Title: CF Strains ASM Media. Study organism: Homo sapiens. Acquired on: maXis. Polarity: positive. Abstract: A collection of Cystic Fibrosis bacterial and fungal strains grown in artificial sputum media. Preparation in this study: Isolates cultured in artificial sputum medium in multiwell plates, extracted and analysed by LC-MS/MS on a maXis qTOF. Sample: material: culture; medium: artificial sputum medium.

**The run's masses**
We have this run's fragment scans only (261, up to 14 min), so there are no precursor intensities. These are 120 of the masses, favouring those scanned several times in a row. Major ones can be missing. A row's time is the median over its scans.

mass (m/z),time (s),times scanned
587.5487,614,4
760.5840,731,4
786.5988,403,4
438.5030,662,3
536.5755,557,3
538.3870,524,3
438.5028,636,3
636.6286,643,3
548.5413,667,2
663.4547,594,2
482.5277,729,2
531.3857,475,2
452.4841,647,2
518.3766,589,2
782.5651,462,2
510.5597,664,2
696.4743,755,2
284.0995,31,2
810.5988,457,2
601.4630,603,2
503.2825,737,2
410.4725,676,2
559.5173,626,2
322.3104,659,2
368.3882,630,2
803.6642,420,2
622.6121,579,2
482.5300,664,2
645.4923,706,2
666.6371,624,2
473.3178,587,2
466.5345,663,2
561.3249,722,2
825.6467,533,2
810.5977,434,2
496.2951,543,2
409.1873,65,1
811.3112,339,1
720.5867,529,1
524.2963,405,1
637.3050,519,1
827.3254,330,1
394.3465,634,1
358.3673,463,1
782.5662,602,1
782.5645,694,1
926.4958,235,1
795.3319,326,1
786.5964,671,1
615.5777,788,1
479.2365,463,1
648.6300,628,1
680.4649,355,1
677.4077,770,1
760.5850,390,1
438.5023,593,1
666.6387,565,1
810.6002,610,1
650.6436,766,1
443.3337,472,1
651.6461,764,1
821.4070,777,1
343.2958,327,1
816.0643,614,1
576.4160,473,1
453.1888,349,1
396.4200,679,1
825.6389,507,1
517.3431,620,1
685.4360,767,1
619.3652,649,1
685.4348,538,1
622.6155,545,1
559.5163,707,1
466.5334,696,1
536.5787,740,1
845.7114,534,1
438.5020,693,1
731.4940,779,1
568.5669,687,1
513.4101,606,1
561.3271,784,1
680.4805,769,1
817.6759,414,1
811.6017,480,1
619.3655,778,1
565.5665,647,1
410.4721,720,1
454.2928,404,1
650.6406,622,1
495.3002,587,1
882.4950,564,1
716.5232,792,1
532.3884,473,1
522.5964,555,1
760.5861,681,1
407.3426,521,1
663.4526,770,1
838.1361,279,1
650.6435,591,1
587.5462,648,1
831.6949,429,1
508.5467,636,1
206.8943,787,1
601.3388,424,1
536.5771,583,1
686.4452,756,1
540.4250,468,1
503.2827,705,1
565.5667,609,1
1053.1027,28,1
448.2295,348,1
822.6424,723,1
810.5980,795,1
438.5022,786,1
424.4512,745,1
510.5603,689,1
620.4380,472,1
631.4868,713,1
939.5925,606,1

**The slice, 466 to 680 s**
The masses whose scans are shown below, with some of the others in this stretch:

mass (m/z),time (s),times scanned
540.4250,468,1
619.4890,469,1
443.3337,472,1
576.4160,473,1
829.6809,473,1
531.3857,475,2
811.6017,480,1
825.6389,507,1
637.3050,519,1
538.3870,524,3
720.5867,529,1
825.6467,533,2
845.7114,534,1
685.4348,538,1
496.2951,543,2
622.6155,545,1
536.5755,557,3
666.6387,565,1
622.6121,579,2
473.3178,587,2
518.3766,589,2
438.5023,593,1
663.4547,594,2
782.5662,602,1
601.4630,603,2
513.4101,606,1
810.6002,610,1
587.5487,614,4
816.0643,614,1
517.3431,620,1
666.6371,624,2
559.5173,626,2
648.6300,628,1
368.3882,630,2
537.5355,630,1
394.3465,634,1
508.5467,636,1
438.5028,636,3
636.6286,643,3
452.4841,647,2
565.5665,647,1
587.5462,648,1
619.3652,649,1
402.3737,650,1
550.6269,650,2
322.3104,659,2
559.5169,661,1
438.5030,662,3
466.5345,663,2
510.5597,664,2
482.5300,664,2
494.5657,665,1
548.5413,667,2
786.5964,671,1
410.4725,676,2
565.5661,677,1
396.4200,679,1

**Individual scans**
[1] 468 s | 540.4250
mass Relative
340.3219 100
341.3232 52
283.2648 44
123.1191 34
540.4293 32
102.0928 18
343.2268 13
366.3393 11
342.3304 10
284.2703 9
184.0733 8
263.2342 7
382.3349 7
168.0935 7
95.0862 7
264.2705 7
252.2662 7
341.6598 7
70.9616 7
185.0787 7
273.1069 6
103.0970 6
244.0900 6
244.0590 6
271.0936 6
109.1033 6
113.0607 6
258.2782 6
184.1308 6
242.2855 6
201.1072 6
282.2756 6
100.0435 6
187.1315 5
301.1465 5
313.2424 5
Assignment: Best ion formula, uncertain: C31H58NO6+. (p = 0.61).
Fragment ions: 95.0862 C7H11+; 113.0607 C6H9O2+; 187.1315 C10H19O3+; 242.2855 C16H36N+; 258.2782 C16H36NO+; 264.2705 C18H34N+; 283.2648 C18H35O2+; 340.3219 C21H42NO2+; 366.3393 C23H44NO2+; 382.3349 C23H44NO3+; 540.4293 precursor

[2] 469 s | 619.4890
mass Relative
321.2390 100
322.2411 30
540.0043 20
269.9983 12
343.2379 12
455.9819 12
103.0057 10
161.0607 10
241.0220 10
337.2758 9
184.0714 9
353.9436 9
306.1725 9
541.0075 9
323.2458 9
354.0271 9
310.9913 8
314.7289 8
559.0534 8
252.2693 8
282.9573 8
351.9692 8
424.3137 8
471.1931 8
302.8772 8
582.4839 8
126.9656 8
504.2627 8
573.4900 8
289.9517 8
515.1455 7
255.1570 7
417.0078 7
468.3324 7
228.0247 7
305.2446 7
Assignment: Best ion formula, uncertain: C36H68NaO6+. This scan alone may not settle the call. (p = 0.79).
Fragment ions: 161.0607 C10H9O2+; 255.1570 C12H24NaO4+; 305.2446 C18H34NaO2+; 321.2390 C18H34NaO3+; 337.2758 C21H37O3+; 573.4900 C35H66NaO4+ loss of CH2O2

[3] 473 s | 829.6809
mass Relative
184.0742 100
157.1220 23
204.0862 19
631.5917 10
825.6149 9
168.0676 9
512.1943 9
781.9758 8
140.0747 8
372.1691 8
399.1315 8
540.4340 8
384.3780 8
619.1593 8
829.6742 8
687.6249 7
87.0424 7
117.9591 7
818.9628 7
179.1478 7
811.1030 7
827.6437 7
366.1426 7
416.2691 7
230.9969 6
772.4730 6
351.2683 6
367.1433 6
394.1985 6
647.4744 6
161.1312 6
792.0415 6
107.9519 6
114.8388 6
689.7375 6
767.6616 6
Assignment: Best ion formula, uncertain: C47H94N2O7P+. (p = 0.57).
Fragment ions: 157.1220 C9H17O2+; 161.1312 C12H17+; 647.4744 C34H68N2O7P+; 829.6742 precursor

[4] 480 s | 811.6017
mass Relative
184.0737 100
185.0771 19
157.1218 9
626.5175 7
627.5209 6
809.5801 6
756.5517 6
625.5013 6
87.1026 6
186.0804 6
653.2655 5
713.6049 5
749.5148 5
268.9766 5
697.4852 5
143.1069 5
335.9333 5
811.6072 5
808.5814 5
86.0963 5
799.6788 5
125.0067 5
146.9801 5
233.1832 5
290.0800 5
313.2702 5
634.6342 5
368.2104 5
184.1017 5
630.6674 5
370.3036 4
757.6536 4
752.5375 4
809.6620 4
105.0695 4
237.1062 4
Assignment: A weak lead: PC 38:4, C46H84NO8P, [M+H]+. What was isolated is the M+1 isotope of that ion. (p = 0.53)

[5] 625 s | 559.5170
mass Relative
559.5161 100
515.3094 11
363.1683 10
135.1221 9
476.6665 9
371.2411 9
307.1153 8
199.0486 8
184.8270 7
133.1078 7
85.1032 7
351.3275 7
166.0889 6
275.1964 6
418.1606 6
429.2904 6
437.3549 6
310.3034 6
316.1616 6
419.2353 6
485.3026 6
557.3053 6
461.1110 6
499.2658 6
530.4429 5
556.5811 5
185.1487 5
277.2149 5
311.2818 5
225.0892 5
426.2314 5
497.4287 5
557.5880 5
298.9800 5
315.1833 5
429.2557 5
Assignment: Best ion formula, uncertain: C34H68N2NaO2+. Another ion of the same compound would help confirm this.

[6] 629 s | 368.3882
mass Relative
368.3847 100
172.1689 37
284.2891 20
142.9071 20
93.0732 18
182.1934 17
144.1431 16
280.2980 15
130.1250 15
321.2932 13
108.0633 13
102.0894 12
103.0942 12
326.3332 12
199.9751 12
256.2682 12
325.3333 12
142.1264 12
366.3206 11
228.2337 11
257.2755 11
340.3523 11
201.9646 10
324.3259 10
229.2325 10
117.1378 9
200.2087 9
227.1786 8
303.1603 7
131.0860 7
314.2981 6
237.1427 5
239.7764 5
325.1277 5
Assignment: Small ions: 131.0860 C10H11+, 117.1378 C6H17N2+. No formula scored well. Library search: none.

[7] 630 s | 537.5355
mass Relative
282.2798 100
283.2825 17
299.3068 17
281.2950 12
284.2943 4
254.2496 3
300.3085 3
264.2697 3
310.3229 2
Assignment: Tentatively N-[2-(hexadecanoylamino)ethyl]hexadecanamide, CCCCCCCCCCCCCCCC(=O)NCCNC(=O)CCCCCCCCCCCCCCC or a related isomer (C34H68N2O2, [M+H]+). (p = 0.67).
Fragment ions: 281.2950 C18H37N2+; 282.2798 C18H36NO+; 284.2943 C18H38NO+; 299.3068 C18H39N2O+

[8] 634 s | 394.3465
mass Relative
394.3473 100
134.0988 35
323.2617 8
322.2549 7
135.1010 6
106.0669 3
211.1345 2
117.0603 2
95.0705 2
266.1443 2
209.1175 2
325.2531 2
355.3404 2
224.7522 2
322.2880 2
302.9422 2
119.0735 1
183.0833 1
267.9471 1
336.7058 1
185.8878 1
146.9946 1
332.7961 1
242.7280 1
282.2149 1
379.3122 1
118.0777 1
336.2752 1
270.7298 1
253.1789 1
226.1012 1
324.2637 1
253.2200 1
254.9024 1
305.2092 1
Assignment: The ion is C28H44N+. This scan alone may not settle the call.

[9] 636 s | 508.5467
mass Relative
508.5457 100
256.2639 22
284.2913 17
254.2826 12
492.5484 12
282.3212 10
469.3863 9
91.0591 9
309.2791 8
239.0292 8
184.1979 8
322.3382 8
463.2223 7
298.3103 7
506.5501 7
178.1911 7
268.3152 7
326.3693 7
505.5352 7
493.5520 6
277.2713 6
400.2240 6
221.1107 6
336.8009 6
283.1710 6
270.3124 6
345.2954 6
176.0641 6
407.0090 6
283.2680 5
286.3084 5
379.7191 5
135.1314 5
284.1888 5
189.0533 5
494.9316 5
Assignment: Best ion formula, uncertain: C34H70NO+. This scan alone may not settle the call.

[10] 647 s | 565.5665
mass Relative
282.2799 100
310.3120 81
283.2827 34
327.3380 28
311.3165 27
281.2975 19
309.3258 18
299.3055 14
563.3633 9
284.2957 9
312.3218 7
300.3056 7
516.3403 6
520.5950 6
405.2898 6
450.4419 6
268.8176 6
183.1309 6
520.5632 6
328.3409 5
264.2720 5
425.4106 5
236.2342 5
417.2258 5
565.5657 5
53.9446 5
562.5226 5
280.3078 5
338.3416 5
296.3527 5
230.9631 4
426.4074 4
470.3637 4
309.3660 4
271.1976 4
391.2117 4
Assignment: Best ion formula, uncertain: C36H73N2O2+. (p = 0.59).
Chance of each structure for C36H72N2O2 [M+H]+: N-[2-(hexadecanoylamino)ethyl]octadecanamide, CCCCCCCCCCCCCCCCCC(=O)NCCNC(=O)CCCCCCCCCCCCCCC: 19%; N-[4-(hexadecanoylamino)butyl]hexadecanamide, CCCCCCCCCCCCCCCC(=O)NCCCCNC(=O)CCCCCCCCCCCCCCC: 16%; not listed: 65%
Fragment ions: 281.2975 C18H37N2+; 282.2799 C18H36NO+; 284.2957 C18H38NO+; 299.3055 C18H39N2O+; 309.3258 C20H41N2+; 310.3120 C20H40NO+; 327.3380 C20H43N2O+; 338.3416 C22H44NO+; 425.4106 C26H53N2O2+; 565.5657 precursor

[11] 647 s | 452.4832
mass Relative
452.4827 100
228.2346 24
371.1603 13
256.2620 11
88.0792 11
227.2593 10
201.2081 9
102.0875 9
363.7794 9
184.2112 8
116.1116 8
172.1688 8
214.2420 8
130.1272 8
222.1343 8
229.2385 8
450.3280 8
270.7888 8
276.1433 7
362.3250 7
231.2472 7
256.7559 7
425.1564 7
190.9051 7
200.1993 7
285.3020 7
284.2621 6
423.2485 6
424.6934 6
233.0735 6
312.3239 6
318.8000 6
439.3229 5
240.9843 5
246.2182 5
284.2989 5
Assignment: Best ion formula, uncertain: C30H62NO+.

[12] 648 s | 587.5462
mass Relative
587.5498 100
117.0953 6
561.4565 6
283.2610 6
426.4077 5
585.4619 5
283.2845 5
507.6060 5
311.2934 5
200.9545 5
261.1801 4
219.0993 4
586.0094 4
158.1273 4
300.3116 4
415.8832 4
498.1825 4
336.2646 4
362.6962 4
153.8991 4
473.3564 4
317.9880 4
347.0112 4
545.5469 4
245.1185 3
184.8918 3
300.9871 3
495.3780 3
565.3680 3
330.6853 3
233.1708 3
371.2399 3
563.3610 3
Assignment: Best ion formula, uncertain: C36H72N2NaO2+. Another ion of the same compound would help confirm this.

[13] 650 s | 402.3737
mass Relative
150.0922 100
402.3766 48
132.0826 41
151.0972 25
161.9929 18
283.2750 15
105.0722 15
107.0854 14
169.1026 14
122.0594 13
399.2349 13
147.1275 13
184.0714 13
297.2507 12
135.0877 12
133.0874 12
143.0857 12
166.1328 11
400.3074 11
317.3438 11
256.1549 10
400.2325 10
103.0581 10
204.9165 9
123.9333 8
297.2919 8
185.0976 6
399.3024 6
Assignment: Best ion formula, uncertain: C27H48NO+. This scan alone may not settle the call.

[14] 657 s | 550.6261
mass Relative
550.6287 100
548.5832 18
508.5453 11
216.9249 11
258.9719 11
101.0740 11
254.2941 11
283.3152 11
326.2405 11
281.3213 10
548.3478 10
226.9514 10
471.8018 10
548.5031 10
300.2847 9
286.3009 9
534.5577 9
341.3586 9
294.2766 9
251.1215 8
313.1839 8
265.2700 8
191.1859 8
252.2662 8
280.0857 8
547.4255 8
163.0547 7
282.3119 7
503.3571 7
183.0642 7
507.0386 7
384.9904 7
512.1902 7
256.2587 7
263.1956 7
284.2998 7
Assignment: Best ion formula, uncertain: C38H80N+. This scan alone may not settle the call.

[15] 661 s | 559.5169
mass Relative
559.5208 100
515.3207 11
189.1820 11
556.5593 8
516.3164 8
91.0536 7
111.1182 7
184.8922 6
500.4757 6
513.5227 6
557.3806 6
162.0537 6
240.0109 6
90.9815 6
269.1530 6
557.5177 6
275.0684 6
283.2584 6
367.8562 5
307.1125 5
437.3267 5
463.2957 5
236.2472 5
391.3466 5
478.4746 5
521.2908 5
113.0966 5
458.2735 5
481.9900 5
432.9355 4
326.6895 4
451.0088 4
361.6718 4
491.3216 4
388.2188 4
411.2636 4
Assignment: Best ion formula, uncertain: C34H68N2NaO2+. Another ion of the same compound would help confirm this.

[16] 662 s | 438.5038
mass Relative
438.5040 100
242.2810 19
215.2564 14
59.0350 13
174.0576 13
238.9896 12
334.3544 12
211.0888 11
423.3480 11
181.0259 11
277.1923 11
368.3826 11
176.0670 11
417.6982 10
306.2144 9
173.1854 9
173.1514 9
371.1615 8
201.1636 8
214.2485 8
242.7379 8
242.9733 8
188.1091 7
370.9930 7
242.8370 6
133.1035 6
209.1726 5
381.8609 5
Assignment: Best ion formula, uncertain: C30H64N+. Much of the strong signal is not assigned to this ion.

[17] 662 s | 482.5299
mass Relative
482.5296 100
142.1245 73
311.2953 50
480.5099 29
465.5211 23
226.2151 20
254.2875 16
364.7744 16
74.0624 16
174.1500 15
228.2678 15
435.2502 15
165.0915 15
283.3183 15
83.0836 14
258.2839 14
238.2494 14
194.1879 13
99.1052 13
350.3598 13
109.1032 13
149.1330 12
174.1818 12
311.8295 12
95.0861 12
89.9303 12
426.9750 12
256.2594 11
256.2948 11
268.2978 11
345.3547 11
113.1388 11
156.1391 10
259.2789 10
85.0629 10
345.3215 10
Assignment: Small ions: 174.1500 C9H20NO2+, 156.1391 C9H18NO+, 149.1330 C11H17+, 95.0861 C7H11+. No formula scored well. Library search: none.

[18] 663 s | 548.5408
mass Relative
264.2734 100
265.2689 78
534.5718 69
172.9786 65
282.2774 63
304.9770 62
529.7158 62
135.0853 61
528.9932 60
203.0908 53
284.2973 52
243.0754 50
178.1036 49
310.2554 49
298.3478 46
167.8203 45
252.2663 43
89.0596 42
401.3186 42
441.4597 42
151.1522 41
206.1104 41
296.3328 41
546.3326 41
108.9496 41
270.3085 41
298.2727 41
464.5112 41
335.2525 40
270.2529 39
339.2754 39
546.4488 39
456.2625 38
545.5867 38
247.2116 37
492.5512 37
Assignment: Best ion formula, uncertain: C36H70NO2+. Much of the strong signal is not assigned to this ion.

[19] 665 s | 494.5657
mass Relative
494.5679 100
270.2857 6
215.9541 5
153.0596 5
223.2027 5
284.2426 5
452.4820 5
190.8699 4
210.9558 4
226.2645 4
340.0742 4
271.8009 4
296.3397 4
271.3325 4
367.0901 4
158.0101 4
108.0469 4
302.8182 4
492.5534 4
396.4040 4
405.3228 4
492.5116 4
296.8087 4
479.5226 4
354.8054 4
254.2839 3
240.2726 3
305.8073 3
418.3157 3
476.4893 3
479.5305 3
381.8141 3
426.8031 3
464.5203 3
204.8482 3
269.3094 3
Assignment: Best ion formula, uncertain: C34H72N+.

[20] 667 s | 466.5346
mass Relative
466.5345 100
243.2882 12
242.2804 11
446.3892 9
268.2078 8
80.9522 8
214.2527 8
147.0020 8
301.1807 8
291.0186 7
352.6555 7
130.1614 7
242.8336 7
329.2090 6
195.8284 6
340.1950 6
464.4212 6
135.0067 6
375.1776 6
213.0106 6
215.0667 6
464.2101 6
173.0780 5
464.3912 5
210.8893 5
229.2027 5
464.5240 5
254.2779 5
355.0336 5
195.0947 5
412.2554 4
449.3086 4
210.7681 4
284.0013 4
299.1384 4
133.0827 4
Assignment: Best ion formula, uncertain: C32H68N+.

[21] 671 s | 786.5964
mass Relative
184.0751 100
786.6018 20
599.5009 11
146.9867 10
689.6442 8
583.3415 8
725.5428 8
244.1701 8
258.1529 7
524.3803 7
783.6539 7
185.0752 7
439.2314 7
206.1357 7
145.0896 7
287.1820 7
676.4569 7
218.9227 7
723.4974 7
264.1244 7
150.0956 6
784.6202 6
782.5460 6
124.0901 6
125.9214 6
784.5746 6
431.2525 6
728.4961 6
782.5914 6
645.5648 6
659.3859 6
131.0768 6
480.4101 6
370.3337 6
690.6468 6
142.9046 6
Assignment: Best ion formula, uncertain: C44H85NO8P+. (p = 0.57).
Fragment ions: 184.0751 C12H10NO+; 244.1701 C16H22NO+; 264.1244 C14H18NO4+; 287.1820 C22H23+; 370.3337 C22H44NO3+; 725.5428 C42H78O7P+ loss of C2H7NO; 786.6018 precursor

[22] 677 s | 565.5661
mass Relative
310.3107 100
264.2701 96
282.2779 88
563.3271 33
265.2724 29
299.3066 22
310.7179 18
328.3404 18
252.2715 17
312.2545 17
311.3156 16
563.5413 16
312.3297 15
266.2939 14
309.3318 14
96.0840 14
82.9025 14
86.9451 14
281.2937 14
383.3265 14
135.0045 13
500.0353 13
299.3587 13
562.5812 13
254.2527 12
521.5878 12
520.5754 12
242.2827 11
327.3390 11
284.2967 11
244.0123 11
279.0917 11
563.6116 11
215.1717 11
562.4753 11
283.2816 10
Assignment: Best ion formula, uncertain: C36H73N2O2+.

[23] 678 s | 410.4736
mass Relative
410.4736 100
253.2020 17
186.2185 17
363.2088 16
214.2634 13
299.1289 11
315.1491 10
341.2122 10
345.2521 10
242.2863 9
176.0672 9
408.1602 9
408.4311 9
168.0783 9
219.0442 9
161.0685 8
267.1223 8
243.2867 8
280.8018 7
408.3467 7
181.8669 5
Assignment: Best ion formula, uncertain: C28H60N+. This scan alone may not settle the call.

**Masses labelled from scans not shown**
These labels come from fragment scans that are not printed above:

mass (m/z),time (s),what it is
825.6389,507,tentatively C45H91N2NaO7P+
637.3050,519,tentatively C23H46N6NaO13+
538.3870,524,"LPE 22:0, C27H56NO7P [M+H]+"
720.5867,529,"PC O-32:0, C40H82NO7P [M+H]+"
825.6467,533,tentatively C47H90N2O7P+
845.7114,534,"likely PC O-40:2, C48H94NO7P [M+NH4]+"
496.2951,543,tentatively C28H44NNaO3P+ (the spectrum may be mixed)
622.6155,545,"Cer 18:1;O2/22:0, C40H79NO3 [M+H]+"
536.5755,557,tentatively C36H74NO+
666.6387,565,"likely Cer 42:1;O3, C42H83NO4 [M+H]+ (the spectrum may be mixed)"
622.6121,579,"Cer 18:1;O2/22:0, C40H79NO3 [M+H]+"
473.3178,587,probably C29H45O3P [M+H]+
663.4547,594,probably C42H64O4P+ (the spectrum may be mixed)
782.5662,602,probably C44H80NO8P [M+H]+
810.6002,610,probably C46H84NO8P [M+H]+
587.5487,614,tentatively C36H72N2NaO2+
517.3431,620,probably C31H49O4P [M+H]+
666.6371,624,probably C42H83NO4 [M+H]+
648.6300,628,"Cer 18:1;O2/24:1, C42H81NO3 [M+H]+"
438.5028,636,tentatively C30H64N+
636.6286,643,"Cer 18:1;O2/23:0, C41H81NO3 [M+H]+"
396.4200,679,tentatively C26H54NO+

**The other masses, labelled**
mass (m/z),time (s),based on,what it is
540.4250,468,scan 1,tentatively C31H58NO6+
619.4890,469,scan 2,tentatively C36H68NaO6+
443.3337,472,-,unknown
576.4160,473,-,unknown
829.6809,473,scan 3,tentatively C47H94N2O7P+
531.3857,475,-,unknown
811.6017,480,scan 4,perhaps an isotope peak of C46H85NO8P+
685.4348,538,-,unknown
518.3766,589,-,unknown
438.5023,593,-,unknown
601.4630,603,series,"probably a PEG-type polymer or detergent, one of a series 44.026 Da apart in neutral mass"
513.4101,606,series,"probably a PEG-type polymer or detergent, one of a series 44.026 Da apart in neutral mass"
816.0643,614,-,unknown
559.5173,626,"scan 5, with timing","probably [M+Na]+ of the molecule that gives 537.5355 (tentatively N-[2-(hexadecanoylamino)ethyl]hexadecanamide or an isomer), usually a lab contaminant"
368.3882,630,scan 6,unknown
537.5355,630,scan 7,"tentatively N-[2-(hexadecanoylamino)ethyl]hexadecanamide or an isomer, C34H68N2O2 [M+H]+, usually a lab contaminant"
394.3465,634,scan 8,probably C28H44N+
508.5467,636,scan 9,tentatively C34H70NO+
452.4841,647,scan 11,tentatively C30H62NO+
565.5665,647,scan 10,tentatively C36H73N2O2+
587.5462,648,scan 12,tentatively C36H72N2NaO2+
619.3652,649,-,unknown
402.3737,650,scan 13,tentatively C27H48NO+
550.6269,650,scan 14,tentatively C38H80N+
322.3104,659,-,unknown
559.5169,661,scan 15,tentatively C34H68N2NaO2+
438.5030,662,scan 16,tentatively C30H64N+ (the spectrum may be mixed)
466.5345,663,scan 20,tentatively C32H68N+
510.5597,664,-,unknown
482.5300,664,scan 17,unknown
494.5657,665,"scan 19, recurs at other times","tentatively C34H72N+ (perhaps background, or a peak's tail)"
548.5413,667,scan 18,tentatively C36H70NO2+ (the spectrum may be mixed)
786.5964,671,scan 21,tentatively C44H85NO8P+
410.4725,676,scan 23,tentatively C28H60N+
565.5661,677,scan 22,tentatively C36H73N2O2+

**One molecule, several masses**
- At 630 s, 2 masses probably come from one molecule, tentatively N-[2-(hexadecanoylamino)ethyl]hexadecanamide or an isomer (C34H68N2O2), usually a lab contaminant: 537.5355 [M+H]+ and 559.5173 [M+Na]+.